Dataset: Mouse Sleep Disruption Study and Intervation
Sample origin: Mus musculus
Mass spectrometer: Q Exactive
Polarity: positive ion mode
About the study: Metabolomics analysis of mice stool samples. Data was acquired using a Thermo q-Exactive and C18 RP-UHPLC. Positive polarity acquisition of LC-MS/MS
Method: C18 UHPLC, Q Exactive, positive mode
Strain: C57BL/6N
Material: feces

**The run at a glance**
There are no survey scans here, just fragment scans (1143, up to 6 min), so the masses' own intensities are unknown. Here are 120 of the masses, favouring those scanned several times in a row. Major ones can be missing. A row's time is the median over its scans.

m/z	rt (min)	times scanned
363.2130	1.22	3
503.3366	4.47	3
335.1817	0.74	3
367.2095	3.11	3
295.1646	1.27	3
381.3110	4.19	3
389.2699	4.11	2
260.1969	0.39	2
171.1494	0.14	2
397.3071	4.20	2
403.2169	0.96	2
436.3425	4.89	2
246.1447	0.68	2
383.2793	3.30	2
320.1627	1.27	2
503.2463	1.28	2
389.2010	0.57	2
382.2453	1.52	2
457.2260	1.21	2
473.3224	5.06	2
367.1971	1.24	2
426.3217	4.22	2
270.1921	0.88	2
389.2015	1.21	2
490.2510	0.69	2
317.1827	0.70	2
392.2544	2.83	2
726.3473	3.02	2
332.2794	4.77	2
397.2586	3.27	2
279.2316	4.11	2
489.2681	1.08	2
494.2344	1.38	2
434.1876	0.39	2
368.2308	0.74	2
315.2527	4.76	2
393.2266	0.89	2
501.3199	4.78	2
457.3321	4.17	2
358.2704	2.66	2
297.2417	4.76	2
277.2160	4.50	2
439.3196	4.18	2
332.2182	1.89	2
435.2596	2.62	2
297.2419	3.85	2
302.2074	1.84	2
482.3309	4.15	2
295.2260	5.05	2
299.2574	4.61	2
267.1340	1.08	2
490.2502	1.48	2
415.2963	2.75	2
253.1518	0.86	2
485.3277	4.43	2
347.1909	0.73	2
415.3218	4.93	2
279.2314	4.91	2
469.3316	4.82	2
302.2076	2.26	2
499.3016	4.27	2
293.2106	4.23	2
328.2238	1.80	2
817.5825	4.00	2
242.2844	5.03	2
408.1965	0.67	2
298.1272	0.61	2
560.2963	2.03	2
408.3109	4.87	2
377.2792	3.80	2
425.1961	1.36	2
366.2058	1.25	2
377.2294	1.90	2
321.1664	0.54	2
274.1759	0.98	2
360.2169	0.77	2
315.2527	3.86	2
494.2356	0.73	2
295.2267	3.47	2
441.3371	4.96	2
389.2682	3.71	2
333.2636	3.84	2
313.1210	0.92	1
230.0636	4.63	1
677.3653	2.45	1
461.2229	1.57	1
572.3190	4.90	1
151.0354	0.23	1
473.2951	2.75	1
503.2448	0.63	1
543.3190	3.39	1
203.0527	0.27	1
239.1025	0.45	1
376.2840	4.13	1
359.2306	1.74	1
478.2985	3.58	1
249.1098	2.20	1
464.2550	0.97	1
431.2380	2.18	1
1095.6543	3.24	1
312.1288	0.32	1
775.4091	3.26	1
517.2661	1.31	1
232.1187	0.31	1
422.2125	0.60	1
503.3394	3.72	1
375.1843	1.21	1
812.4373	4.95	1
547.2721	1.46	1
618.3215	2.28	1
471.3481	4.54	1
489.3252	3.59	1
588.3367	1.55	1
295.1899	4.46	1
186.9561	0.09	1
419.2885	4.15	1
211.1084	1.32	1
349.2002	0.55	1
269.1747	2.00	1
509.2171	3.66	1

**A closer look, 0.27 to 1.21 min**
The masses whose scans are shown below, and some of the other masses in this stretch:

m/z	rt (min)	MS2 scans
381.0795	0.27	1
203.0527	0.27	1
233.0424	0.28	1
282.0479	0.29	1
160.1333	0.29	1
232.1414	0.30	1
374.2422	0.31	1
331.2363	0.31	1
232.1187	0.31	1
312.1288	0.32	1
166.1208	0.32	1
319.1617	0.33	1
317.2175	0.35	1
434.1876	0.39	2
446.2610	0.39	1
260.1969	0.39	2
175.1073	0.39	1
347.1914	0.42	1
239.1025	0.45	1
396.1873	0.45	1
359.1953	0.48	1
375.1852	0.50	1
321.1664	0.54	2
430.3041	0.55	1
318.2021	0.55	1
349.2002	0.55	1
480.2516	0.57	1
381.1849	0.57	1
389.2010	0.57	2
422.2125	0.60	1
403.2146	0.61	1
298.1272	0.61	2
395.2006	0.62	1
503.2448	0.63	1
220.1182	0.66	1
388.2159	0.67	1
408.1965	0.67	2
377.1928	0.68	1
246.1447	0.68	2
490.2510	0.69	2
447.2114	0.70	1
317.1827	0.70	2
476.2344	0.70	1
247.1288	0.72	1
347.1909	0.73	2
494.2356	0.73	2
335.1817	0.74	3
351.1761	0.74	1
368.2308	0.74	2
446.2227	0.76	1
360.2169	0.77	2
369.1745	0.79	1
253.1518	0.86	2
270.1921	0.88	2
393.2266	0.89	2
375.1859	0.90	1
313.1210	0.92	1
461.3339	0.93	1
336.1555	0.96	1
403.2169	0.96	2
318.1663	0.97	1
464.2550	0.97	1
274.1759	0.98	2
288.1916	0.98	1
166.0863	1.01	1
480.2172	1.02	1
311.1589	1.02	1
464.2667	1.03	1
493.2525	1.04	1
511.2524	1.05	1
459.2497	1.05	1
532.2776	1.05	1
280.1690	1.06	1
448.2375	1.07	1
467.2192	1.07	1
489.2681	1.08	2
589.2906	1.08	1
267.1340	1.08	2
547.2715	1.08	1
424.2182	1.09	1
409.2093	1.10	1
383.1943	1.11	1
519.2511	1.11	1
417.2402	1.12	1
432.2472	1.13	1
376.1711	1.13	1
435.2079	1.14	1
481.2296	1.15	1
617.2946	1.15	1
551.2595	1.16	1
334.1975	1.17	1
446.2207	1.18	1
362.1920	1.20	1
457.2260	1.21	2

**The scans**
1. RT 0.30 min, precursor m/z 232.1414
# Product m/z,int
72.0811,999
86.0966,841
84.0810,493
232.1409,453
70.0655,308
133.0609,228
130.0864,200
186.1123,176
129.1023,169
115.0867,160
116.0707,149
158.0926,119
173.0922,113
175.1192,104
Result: Likely formula C8H17N5O3 ([M+H]+, ion C8H18N5O3+).
Candidates for C8H17N5O3 [M+H]+, with the chance of each:
Gly-Arg, N=C(N)NCCCC(NC(=O)CN)C(=O)O (0.33)
Arginylglycine, N=C(N)NCCCC(N)C(=O)NCC(=O)O (0.07)
not listed (0.60)
Fragment ions:
70.0655: C4H8N+ (loss of C4H10N4O3)
72.0811: C4H10N+ (loss of C4H8N4O3)
84.0810: C5H10N+ (loss of C3H8N4O3)
86.0966: C5H12N+ (loss of C3H6N4O3)
115.0867: C5H11N2O+ (loss of C3H7N3O2)
116.0707: C5H10NO2+ (loss of C3H8N4O)
130.0864: C6H12NO2+ (loss of C2H6N4O)
133.0609: C4H9N2O3+ (loss of C4H9N3)
158.0926: C6H12N3O2+ (loss of C2H6N2O)
173.0922: C7H13N2O3+ (loss of CH5N3)
175.1192: C6H15N4O2+ (loss of C2H3NO)
232.1409: C8H18N5O3+ precursor

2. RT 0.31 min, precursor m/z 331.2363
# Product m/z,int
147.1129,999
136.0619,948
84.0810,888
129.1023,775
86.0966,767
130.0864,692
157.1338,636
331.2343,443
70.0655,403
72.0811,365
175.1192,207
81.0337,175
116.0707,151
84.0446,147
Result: Tentatively alanylisoleucyllysine, CCC(C)C(NC(=O)C(C)N)C(=O)NC(CCCCN)C(=O)O or a related isomer (C15H30N4O4, [M+H]+). Class: Polypeptides.
Candidates for C15H30N4O4 [M+H]+, with the chance of each:
alanylisoleucyllysine, CCC(C)C(NC(=O)C(C)N)C(=O)NC(CCCCN)C(=O)O (0.08)
alanylleucyllysine, CC(C)CC(NC(=O)C(C)N)C(=O)NC(CCCCN)C(=O)O (0.06)
not listed (0.86)
Fragment ions:
70.0655: C4H8N+
72.0811: C4H10N+
81.0337: C5H5O+
84.0446: C4H6NO+
84.0810: C5H10N+
86.0966: C5H12N+
116.0707: C5H10NO2+
130.0864: C6H12NO2+
147.1129: C6H15N2O2+ (loss of C9H16N2O2)
157.1338: C8H17N2O+ (loss of C7H14N2O3)
175.1192: C6H15N4O2+ (loss of C9H16O2)
331.2343: C15H31N4O4+ precursor

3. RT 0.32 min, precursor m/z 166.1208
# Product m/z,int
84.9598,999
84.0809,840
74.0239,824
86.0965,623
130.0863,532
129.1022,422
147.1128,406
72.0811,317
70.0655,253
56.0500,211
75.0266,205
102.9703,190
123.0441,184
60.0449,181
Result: By mass alone: 86.0965 C5H12N+, 84.0809 C5H10N+, 72.0811 C4H10N+, 70.0655 C4H8N+, 60.0449 C2H6NO+, 56.0500 C3H6N+. Commonly read as 86.0965 (leucine or isoleucine immonium), 84.0809 (lysine or pipecolate immonium), 70.0655 (proline immonium), though other structures fit.

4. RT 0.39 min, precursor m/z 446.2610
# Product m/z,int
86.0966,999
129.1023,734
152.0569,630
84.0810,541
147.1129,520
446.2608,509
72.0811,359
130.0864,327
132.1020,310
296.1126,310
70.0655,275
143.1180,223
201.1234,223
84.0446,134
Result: Likely formula C19H35N5O7 ([M+H]+, ion C19H36N5O7+).
Fragment ions:
70.0655: C4H8N+
72.0811: C4H10N+
84.0446: C4H6NO+
84.0810: C5H10N+
86.0966: C5H12N+
130.0864: C6H12NO2+
132.1020: C6H14NO2+
143.1180: C7H15N2O+
147.1129: C6H15N2O2+
152.0569: C5H6N5O+
201.1234: C9H17N2O3+
446.2608: C19H36N5O7+ precursor

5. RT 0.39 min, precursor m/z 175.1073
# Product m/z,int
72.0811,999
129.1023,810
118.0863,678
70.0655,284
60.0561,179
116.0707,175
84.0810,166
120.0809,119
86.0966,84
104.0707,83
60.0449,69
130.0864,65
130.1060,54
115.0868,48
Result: Level 2: Gly-Val | C7H14N2O3 | [M+H]+ | CC(C)C(NC(=O)CN)C(=O)O Regioisomers cannot be ruled out by MS2.
Fragment ions:
70.0655: C4H8N+ (loss of C3H7NO3)
72.0811: C4H10N+ valine immonium
84.0810: C5H10N+ (loss of C2H5NO3)
86.0966: C5H12N+ (loss of C2H3NO3)
104.0707: C4H10NO2+ (loss of C3H5NO)
115.0868: C5H11N2O+ (loss of C2H4O2)
116.0707: C5H10NO2+ (piece *NC(C(=O)O)C(C)C)
118.0863: C5H12NO2+ (piece *NC(C(=O)O)C(C)C)
130.0864: C6H12NO2+ (loss of CH3NO)

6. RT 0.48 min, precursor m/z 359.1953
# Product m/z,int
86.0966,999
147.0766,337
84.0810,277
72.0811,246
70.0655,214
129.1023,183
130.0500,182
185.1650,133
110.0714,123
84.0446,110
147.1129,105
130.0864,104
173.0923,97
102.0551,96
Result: By mass alone: 173.0923 C7H13N2O3+, 147.1129 C6H15N2O2+, 147.0766 C5H11N2O3+, 130.0500 C5H8NO3+, 102.0551 C4H8NO2+, 86.0966 C5H12N+, 84.0810 C5H10N+, 84.0446 C4H6NO+, 72.0811 C4H10N+, 70.0655 C4H8N+. Commonly read as 86.0966 (leucine or isoleucine immonium), 84.0810 (lysine or pipecolate immonium), 70.0655 (proline immonium), though other structures fit. Ranked ion formulas (unconfirmed): C20H27N2O4+ 0.17.

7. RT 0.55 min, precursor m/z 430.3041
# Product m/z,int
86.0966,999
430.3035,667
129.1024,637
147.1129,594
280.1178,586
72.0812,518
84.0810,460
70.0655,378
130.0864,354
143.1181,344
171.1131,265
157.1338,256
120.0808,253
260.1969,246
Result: Tentatively CCC(C)C(N)C(=O)NC(C(=O)NC(C)C(=O)NC(CCCCN)C(=O)O)C(C)C or a related isomer (C20H39N5O5, [M+H]+).
Fragment ions:
70.0655: C4H8N+
72.0812: C4H10N+
84.0810: C5H10N+
86.0966: C5H12N+
130.0864: C6H12NO2+
143.1181: C7H15N2O+
147.1129: C6H15N2O2+
157.1338: C8H17N2O+
171.1131: C8H15N2O2+
260.1969: C12H26N3O3+ (loss of C8H14N2O2)
430.3035: C20H40N5O5+ precursor

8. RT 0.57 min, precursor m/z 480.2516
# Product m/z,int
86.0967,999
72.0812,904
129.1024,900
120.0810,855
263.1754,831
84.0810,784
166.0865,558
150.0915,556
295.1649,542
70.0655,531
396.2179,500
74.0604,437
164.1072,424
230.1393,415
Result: By mass alone: 86.0967 C5H12N+, 84.0810 C5H10N+, 74.0604 C3H8NO+, 72.0812 C4H10N+, 70.0655 C4H8N+. Commonly read as 86.0967 (leucine or isoleucine immonium), 84.0810 (lysine or pipecolate immonium), 70.0655 (proline immonium), though other structures fit. Ranked ion formulas (unconfirmed): C24H38N3O5S+ 0.09.

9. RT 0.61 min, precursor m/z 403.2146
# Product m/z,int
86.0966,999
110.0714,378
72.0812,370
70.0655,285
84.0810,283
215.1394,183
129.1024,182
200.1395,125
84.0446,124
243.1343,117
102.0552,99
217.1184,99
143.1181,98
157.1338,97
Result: By mass alone: 157.1338 C8H17N2O+, 143.1181 C7H15N2O+, 102.0552 C4H8NO2+, 86.0966 C5H12N+, 84.0810 C5H10N+, 84.0446 C4H6NO+, 72.0812 C4H10N+, 70.0655 C4H8N+. Commonly read as 86.0966 (leucine or isoleucine immonium), 84.0810 (lysine or pipecolate immonium), 70.0655 (proline immonium), though other structures fit.

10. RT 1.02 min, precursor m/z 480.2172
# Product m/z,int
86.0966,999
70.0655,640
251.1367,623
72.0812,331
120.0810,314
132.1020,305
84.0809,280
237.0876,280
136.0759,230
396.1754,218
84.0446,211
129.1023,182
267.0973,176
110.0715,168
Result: By mass alone: 136.0759 C8H10NO+, 86.0966 C5H12N+, 84.0809 C5H10N+, 84.0446 C4H6NO+, 72.0812 C4H10N+, 70.0655 C4H8N+. Commonly read as 136.0759 (tyrosine immonium), 86.0966 (leucine or isoleucine immonium), 84.0809 (lysine or pipecolate immonium), though other structures fit. Ranked ion formulas (unconfirmed): C23H34N3O6S+ 0.09.

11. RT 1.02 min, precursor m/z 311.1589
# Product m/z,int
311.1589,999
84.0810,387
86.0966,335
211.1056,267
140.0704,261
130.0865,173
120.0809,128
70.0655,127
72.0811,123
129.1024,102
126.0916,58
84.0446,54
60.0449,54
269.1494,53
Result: Best ion formula, uncertain: C15H23N2O5+.
Fragment ions:
60.0449: C2H6NO+
70.0655: C4H8N+
72.0811: C4H10N+
84.0446: C4H6NO+
84.0810: C5H10N+
86.0966: C5H12N+
126.0916: C7H12NO+ (loss of C8H11NO4)
130.0865: C6H12NO2+ (loss of C9H11NO3)
140.0704: C7H10NO2+ (loss of C8H13NO3)
269.1494: C13H21N2O4+ (loss of C2H2O)
311.1589: C15H23N2O5+ precursor

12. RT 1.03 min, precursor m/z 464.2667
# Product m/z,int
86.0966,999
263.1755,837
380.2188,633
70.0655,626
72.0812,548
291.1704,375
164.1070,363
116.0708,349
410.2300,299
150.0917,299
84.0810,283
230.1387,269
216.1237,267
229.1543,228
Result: By mass alone: 150.0917 C9H12NO+, 116.0708 C5H10NO2+, 86.0966 C5H12N+, 84.0810 C5H10N+, 72.0812 C4H10N+, 70.0655 C4H8N+. Commonly read as 86.0966 (leucine or isoleucine immonium), 84.0810 (lysine or pipecolate immonium), 70.0655 (proline immonium), though other structures fit.

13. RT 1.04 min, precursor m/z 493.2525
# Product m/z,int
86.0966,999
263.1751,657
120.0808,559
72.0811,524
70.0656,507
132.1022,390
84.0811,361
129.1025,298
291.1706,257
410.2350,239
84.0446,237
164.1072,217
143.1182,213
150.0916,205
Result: By mass alone: 164.1072 C10H14NO+, 150.0916 C9H12NO+, 143.1182 C7H15N2O+, 132.1022 C6H14NO2+, 86.0966 C5H12N+, 84.0811 C5H10N+, 84.0446 C4H6NO+, 72.0811 C4H10N+, 70.0656 C4H8N+. Commonly read as 86.0966 (leucine or isoleucine immonium), 84.0811 (lysine or pipecolate immonium), 84.0446 (glutamate or glutamine fragment), though other structures fit.

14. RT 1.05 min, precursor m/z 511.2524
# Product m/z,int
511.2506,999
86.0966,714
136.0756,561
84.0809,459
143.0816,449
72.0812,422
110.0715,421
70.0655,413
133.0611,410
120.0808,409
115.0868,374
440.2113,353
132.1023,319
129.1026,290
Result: By mass alone: 143.0816 C6H11N2O2+, 132.1023 C6H14NO2+, 115.0868 C5H11N2O+, 86.0966 C5H12N+, 84.0809 C5H10N+, 72.0812 C4H10N+, 70.0655 C4H8N+. Commonly read as 86.0966 (leucine or isoleucine immonium), 84.0809 (lysine or pipecolate immonium), 70.0655 (proline immonium), though other structures fit. Ranked ion formulas (unconfirmed): C21H39N2O12+ 0.15.

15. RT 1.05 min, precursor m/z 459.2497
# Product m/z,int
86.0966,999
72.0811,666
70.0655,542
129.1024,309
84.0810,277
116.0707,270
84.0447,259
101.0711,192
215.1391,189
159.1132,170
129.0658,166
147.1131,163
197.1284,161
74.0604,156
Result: By mass alone: 159.1132 C7H15N2O2+, 147.1131 C6H15N2O2+, 129.0658 C5H9N2O2+, 116.0707 C5H10NO2+, 101.0711 C4H9N2O+, 86.0966 C5H12N+, 84.0810 C5H10N+, 84.0447 C4H6NO+, 74.0604 C3H8NO+, 72.0811 C4H10N+, 70.0655 C4H8N+. Commonly read as 86.0966 (leucine or isoleucine immonium), 84.0810 (lysine or pipecolate immonium), 84.0447 (glutamate or glutamine fragment), though other structures fit. Ranked ion formulas (unconfirmed): C25H35N2O6+ 0.39.

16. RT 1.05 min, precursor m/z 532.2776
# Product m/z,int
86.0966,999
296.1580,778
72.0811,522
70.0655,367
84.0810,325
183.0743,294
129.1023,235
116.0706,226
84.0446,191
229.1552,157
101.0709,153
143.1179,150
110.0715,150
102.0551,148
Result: By mass alone: 116.0706 C5H10NO2+, 102.0551 C4H8NO2+, 101.0709 C4H9N2O+, 86.0966 C5H12N+, 84.0810 C5H10N+, 84.0446 C4H6NO+, 72.0811 C4H10N+, 70.0655 C4H8N+. Commonly read as 86.0966 (leucine or isoleucine immonium), 84.0810 (lysine or pipecolate immonium), 84.0446 (glutamate or glutamine fragment), though other structures fit.

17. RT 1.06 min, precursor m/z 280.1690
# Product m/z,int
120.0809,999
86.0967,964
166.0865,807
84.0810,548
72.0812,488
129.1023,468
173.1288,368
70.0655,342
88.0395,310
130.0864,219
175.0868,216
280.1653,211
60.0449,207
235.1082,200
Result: Best ion formula, uncertain: C11H26N3O3S+. Another ion of the same compound would help confirm this.
Fragment ions:
60.0449: C2H6NO+
70.0655: C4H8N+
72.0812: C4H10N+
84.0810: C5H10N+ (loss of C6H16N2O3S)
86.0967: C5H12N+ (loss of C6H14N2O3S)
88.0395: C3H6NO2+ (loss of C8H20N2OS)
130.0864: C6H12NO2+ (loss of C5H14N2OS)
173.1288: C8H17N2O2+ (loss of C3H9NOS)

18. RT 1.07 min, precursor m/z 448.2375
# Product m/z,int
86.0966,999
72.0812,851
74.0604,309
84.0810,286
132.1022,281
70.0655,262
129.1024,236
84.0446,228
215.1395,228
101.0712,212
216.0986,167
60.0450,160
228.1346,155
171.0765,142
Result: By mass alone: 171.0765 C7H11N2O3+, 132.1022 C6H14NO2+, 101.0712 C4H9N2O+, 86.0966 C5H12N+, 84.0810 C5H10N+, 84.0446 C4H6NO+, 74.0604 C3H8NO+, 72.0812 C4H10N+, 70.0655 C4H8N+, 60.0450 C2H6NO+. Commonly read as 86.0966 (leucine or isoleucine immonium), 84.0810 (lysine or pipecolate immonium), 84.0446 (glutamate or glutamine fragment), though other structures fit.

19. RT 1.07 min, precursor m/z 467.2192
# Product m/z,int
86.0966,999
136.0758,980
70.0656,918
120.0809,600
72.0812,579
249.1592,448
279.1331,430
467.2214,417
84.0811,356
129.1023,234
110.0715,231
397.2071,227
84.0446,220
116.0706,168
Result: By mass alone: 116.0706 C5H10NO2+, 86.0966 C5H12N+, 84.0811 C5H10N+, 84.0446 C4H6NO+, 72.0812 C4H10N+, 70.0656 C4H8N+. Commonly read as 86.0966 (leucine or isoleucine immonium), 84.0811 (lysine or pipecolate immonium), 84.0446 (glutamate or glutamine fragment), though other structures fit.

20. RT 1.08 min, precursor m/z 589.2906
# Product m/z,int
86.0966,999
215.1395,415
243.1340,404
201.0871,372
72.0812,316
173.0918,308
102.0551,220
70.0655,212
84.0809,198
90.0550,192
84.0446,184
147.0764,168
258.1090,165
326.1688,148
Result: By mass alone: 173.0918 C7H13N2O3+, 147.0764 C5H11N2O3+, 102.0551 C4H8NO2+, 90.0550 C3H8NO2+, 86.0966 C5H12N+, 84.0809 C5H10N+, 84.0446 C4H6NO+, 72.0812 C4H10N+, 70.0655 C4H8N+. Commonly read as 86.0966 (leucine or isoleucine immonium), 84.0809 (lysine or pipecolate immonium), 84.0446 (glutamate or glutamine fragment), though other structures fit. Ranked ion formulas (unconfirmed): C34H41N2O7+ 0.08.

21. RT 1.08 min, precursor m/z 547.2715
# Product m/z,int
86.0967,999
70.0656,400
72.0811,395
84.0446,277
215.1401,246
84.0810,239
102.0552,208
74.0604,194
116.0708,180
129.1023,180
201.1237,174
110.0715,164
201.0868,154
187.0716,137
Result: Best ion formula, uncertain: C22H39N6O10+. Another ion of the same compound would help confirm this.
Fragment ions:
70.0656: C4H8N+
72.0811: C4H10N+
74.0604: C3H8NO+
84.0446: C4H6NO+
84.0810: C5H10N+
86.0967: C5H12N+
102.0552: C4H8NO2+
110.0715: C5H8N3+
116.0708: C5H10NO2+
187.0716: C7H11N2O4+
201.0868: C8H13N2O4+
201.1237: C9H17N2O3+
215.1401: C10H19N2O3+

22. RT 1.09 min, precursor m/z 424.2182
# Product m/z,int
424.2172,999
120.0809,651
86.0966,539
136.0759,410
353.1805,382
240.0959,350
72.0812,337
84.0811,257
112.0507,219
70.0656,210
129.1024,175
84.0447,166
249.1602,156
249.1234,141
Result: By mass alone: 136.0759 C8H10NO+, 86.0966 C5H12N+, 84.0811 C5H10N+, 84.0447 C4H6NO+, 72.0812 C4H10N+, 70.0656 C4H8N+. Commonly read as 136.0759 (tyrosine immonium), 86.0966 (leucine or isoleucine immonium), 84.0811 (lysine or pipecolate immonium), though other structures fit.

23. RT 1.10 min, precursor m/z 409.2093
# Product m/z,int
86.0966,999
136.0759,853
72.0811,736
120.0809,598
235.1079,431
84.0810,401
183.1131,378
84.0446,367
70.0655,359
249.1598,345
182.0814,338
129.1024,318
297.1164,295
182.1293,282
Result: Tentatively Leu-Asn-Tyr, CC(C)CC(N)C(=O)NC(CC(N)=O)C(=O)NC(Cc1ccc(O)cc1)C(=O)O or a related isomer (C19H28N4O6, [M+H]+).
Fragment ions:
70.0655: C4H8N+
72.0811: C4H10N+
84.0446: C4H6NO+
84.0810: C5H10N+
86.0966: C5H12N+
136.0759: C8H10NO+
182.0814: C9H12NO3+
182.1293: C9H16N3O+
183.1131: C9H15N2O2+
235.1079: C12H15N2O3+ (loss of C7H14N2O3)
249.1598: C14H21N2O2+ (loss of C5H8N2O4)

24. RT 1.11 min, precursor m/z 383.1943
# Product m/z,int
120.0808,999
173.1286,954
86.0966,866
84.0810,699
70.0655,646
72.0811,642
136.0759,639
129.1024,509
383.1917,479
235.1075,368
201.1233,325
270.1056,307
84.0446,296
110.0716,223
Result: By mass alone: 136.0759 C8H10NO+, 86.0966 C5H12N+, 84.0810 C5H10N+, 84.0446 C4H6NO+, 72.0811 C4H10N+, 70.0655 C4H8N+. Commonly read as 136.0759 (tyrosine immonium), 86.0966 (leucine or isoleucine immonium), 84.0810 (lysine or pipecolate immonium), though other structures fit. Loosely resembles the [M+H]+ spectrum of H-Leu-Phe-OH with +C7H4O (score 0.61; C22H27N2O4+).

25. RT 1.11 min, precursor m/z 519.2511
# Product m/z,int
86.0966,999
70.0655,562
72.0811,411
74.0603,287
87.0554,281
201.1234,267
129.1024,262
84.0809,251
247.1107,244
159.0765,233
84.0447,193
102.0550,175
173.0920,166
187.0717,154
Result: Likely formula C21H35N5O10 ([M+H]+, ion C21H36N5O10+). The selected precursor is its M+1 isotope peak.

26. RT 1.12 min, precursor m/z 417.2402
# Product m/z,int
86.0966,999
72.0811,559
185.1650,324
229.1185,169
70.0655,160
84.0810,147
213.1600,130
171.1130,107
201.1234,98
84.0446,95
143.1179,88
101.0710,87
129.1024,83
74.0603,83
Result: By mass alone: 101.0710 C4H9N2O+, 86.0966 C5H12N+, 84.0810 C5H10N+, 84.0446 C4H6NO+, 74.0603 C3H8NO+, 72.0811 C4H10N+, 70.0655 C4H8N+. Commonly read as 86.0966 (leucine or isoleucine immonium), 70.0655 (proline immonium), though other structures fit. Ranked ion formulas (unconfirmed): C23H33N2O5+ 0.10.

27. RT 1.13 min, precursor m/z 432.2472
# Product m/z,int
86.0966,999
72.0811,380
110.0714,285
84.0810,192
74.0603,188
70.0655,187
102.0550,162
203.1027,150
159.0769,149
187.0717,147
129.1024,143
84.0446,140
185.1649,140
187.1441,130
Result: Best ion formula, uncertain: C18H34N5O7+. This scan alone may not settle the call.
Fragment ions:
70.0655: C4H8N+
72.0811: C4H10N+
74.0603: C3H8NO+
84.0446: C4H6NO+
84.0810: C5H10N+
86.0966: C5H12N+
102.0550: C4H8NO2+
110.0714: C5H8N3+
159.0769: C6H11N2O3+
185.1649: C10H21N2O+
187.0717: C7H11N2O4+
187.1441: C9H19N2O2+
203.1027: C8H15N2O4+

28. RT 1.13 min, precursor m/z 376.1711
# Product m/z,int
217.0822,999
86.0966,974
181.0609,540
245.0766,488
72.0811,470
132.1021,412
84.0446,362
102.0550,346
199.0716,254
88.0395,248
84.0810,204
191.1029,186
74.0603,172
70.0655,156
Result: Likely formula C15H25N3O8 ([M+H]+, ion C15H26N3O8+).
Candidates for C15H25N3O8 [M+H]+, with the chance of each:
Asp-Glu-Ile, CCC(C)C(NC(=O)C(CCC(=O)O)NC(=O)C(N)CC(=O)O)C(=O)O (0.12)
Asp-Glu-Leu, CC(C)CC(NC(=O)C(CCC(=O)O)NC(=O)C(N)CC(=O)O)C(=O)O (0.10)
Glu-Asp-Leu, CC(C)CC(NC(=O)C(CC(=O)O)NC(=O)C(N)CCC(=O)O)C(=O)O (0.03)
not listed (0.75)
Fragment ions:
70.0655: C4H8N+
72.0811: C4H10N+
74.0603: C3H8NO+
84.0446: C4H6NO+
84.0810: C5H10N+
86.0966: C5H12N+
88.0395: C3H6NO2+
102.0550: C4H8NO2+
132.1021: C6H14NO2+
181.0609: C8H9N2O3+ (loss of C7H17NO5)
191.1029: C7H15N2O4+ (loss of C8H11NO4)
199.0716: C8H11N2O4+ (loss of C7H15NO4)
217.0822: C8H13N2O5+ (loss of C7H13NO3)
245.0766: C9H13N2O6+ (loss of C6H13NO2)

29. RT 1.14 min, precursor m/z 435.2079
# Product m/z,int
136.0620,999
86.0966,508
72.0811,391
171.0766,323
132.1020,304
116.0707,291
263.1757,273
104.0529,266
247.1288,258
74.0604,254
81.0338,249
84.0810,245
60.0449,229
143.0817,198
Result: Likely formula C17H30N4O9 ([M+H]+, ion C17H31N4O9+). This scan alone may not settle the call.
Fragment ions:
60.0449: C2H6NO+
72.0811: C4H10N+
74.0604: C3H8NO+
81.0338: C5H5O+
84.0810: C5H10N+
86.0966: C5H12N+
116.0707: C5H10NO2+
132.1020: C6H14NO2+
143.0817: C6H11N2O2+
171.0766: C7H11N2O3+
247.1288: C10H19N2O5+ (loss of C7H12N2O4)
263.1757: C15H23N2O2+ (loss of C2H8N2O7)

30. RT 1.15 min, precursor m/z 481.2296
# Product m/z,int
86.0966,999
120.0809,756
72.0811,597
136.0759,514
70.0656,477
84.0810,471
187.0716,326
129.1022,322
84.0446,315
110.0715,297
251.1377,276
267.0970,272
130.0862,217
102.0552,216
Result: Best ion formula, uncertain: C22H33N4O8+. This spectrum alone may not be enough to confirm it.
Fragment ions:
70.0656: C4H8N+
72.0811: C4H10N+
84.0446: C4H6NO+
84.0810: C5H10N+
86.0966: C5H12N+
102.0552: C4H8NO2+
110.0715: C5H8N3+
130.0862: C6H12NO2+
136.0759: C8H10NO+
187.0716: C7H11N2O4+
267.0970: C12H15N2O5+

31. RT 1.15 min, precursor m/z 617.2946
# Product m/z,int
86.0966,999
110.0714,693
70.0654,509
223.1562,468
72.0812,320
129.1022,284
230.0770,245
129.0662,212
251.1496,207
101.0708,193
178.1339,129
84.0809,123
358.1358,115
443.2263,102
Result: By mass alone: 129.0662 C5H9N2O2+, 110.0714 C5H8N3+, 101.0708 C4H9N2O+, 86.0966 C5H12N+, 84.0809 C5H10N+, 72.0812 C4H10N+, 70.0654 C4H8N+. Commonly read as 110.0714 (histidine immonium), 86.0966 (leucine or isoleucine immonium), 70.0654 (proline immonium), though other structures fit.

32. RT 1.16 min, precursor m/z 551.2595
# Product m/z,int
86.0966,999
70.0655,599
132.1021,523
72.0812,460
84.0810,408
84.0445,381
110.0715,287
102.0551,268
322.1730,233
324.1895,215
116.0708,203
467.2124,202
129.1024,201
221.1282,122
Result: Best ion formula, uncertain: C28H35N6O6+. Another ion of the same compound would help confirm this.
Fragment ions:
70.0655: C4H8N+
72.0812: C4H10N+
84.0445: C4H6NO+
84.0810: C5H10N+
86.0966: C5H12N+
102.0551: C4H8NO2+
110.0715: C5H8N3+
116.0708: C5H10NO2+
132.1021: C6H14NO2+
221.1282: C12H17N2O2+
322.1730: C11H24N5O6+
324.1895: C11H26N5O6+

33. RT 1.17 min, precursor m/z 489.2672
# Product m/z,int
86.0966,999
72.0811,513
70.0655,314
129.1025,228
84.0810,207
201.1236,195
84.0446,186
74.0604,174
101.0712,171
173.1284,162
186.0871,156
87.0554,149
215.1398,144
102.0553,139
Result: Likely formula C20H36N6O8 ([M+H]+, ion C20H37N6O8+). This scan alone may not settle the call.
Fragment ions:
70.0655: C4H8N+
72.0811: C4H10N+
74.0604: C3H8NO+
84.0446: C4H6NO+
84.0810: C5H10N+
86.0966: C5H12N+
87.0554: C3H7N2O+
101.0712: C4H9N2O+
102.0553: C4H8NO2+
173.1284: C8H17N2O2+
186.0871: C7H12N3O3+
201.1236: C9H17N2O3+
215.1398: C10H19N2O3+

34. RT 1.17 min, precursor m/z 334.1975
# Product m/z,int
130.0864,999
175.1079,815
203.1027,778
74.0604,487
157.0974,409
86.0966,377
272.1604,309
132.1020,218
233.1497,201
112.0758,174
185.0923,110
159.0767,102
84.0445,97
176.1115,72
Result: Tentatively Thr-Thr-Leu, CC(C)CC(NC(=O)C(NC(=O)C(N)C(C)O)C(C)O)C(=O)O or a related isomer (C14H27N3O6, [M+H]+).
Candidates for C14H27N3O6 [M+H]+, with the chance of each:
Thr-Thr-Leu, CC(C)CC(NC(=O)C(NC(=O)C(N)C(C)O)C(C)O)C(=O)O (0.15)
Thr-Thr-Ile, CCC(C)C(NC(=O)C(NC(=O)C(N)C(C)O)C(C)O)C(=O)O (0.11)
not listed (0.74)
Fragment ions:
74.0604: C3H8NO+
84.0445: C4H6NO+
86.0966: C5H12N+
112.0758: C6H10NO+
130.0864: C6H12NO2+
132.1020: C6H14NO2+
157.0974: C7H13N2O2+ (loss of C7H15NO4)
159.0767: C6H11N2O3+ (loss of C8H17NO3)
175.1079: C7H15N2O3+ (loss of C7H13NO3)
185.0923: C8H13N2O3+ (loss of C6H15NO3)
203.1027: C8H15N2O4+ (loss of C6H13NO2)
233.1497: C10H21N2O4+ (loss of C4H7NO2)
272.1604: C12H22N3O4+ (loss of C2H6O2)

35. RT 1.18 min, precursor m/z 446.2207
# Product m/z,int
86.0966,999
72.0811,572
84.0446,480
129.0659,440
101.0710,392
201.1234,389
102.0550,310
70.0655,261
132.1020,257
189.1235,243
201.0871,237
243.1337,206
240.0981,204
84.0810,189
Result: By mass alone: 129.0659 C5H9N2O2+, 102.0550 C4H8NO2+, 101.0710 C4H9N2O+, 86.0966 C5H12N+, 84.0810 C5H10N+, 84.0446 C4H6NO+, 72.0811 C4H10N+, 70.0655 C4H8N+. Commonly read as 86.0966 (leucine or isoleucine immonium), 84.0810 (lysine or pipecolate immonium), 84.0446 (glutamate or glutamine fragment), though other structures fit.

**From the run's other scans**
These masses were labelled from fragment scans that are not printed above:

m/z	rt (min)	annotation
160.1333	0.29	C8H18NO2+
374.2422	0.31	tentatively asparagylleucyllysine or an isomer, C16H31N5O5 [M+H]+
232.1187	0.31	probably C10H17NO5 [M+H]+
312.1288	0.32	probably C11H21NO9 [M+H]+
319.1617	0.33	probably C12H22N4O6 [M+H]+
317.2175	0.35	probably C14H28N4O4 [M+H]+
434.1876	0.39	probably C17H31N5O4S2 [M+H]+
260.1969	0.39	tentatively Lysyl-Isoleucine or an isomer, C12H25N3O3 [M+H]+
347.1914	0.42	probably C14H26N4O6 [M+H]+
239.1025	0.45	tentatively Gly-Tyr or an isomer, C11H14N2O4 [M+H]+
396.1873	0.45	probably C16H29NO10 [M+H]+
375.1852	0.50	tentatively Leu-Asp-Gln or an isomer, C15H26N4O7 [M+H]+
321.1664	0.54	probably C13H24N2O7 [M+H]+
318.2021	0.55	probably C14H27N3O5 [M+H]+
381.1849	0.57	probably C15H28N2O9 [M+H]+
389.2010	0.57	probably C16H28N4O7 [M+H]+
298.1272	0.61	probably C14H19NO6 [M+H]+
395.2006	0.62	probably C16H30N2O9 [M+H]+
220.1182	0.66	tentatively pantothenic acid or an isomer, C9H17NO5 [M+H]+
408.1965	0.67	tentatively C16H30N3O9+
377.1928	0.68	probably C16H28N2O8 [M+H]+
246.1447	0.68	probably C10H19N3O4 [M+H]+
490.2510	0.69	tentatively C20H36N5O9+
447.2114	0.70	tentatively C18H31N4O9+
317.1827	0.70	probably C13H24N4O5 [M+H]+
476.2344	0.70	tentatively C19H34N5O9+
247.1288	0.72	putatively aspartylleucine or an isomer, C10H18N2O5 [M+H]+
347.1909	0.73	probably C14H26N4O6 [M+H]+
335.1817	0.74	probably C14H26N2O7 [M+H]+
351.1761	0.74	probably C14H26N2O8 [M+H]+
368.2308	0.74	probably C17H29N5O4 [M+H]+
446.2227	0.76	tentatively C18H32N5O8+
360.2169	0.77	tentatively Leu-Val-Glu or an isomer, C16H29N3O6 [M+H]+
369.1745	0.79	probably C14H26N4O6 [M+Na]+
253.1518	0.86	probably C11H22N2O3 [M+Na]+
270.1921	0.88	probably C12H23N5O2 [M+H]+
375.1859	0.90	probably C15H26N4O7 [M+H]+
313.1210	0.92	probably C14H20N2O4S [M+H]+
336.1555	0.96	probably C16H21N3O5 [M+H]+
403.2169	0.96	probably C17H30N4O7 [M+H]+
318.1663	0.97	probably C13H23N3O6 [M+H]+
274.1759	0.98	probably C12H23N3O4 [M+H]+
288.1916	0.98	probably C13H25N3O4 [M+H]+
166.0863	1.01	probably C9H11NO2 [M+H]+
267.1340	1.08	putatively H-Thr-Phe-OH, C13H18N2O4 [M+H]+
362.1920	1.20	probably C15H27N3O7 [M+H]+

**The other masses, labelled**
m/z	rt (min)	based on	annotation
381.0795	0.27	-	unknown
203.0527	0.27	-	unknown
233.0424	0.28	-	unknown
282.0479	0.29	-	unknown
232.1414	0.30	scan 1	probably C8H17N5O3 [M+H]+
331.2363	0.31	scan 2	tentatively alanylisoleucyllysine or an isomer, C15H30N4O4 [M+H]+
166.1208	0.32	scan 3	unknown
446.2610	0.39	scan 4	probably C19H35N5O7 [M+H]+
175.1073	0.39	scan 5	putatively Gly-Val, C7H14N2O3 [M+H]+
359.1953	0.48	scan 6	unknown
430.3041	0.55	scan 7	tentatively CCC(C)C(N)C(=O)NC(C(=O)NC(C)C(=O)NC(CCCCN)C(=O)O)C(C)C or an isomer, C20H39N5O5 [M+H]+
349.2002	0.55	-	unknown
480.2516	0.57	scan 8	unknown
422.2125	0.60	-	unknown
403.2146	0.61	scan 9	unknown
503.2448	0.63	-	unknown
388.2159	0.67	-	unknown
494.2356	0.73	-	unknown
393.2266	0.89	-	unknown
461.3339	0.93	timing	probably [2M+H]+ of the molecule that gives 253.1518 (C11H22N2O3)
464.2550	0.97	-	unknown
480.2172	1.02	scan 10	unknown
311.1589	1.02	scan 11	tentatively C15H23N2O5+
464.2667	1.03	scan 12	unknown
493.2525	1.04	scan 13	unknown
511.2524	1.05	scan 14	unknown
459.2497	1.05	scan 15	unknown
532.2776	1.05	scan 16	unknown
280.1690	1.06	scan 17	tentatively C11H26N3O3S+
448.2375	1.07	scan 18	unknown
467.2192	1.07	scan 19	unknown
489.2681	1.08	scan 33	probably C20H36N6O8 [M+H]+
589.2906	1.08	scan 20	unknown
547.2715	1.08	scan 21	tentatively C22H39N6O10+
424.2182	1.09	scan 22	unknown
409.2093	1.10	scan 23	tentatively Leu-Asn-Tyr or an isomer, C19H28N4O6 [M+H]+
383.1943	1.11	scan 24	unknown
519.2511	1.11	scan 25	perhaps an isotope peak of C21H36N5O10+
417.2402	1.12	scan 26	unknown
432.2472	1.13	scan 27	tentatively C18H34N5O7+
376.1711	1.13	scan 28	probably C15H25N3O8 [M+H]+
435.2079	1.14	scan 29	probably C17H30N4O9 [M+H]+
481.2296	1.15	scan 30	tentatively C22H33N4O8+
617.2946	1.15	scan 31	unknown
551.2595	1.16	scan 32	tentatively C28H35N6O6+
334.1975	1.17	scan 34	tentatively Thr-Thr-Leu or an isomer, C14H27N3O6 [M+H]+
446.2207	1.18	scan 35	unknown
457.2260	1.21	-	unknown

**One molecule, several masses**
- At 0.86 min, 2 masses probably come from one molecule, C11H22N2O3: 253.1518 [M+Na]+ and 461.3339 [2M+H]+.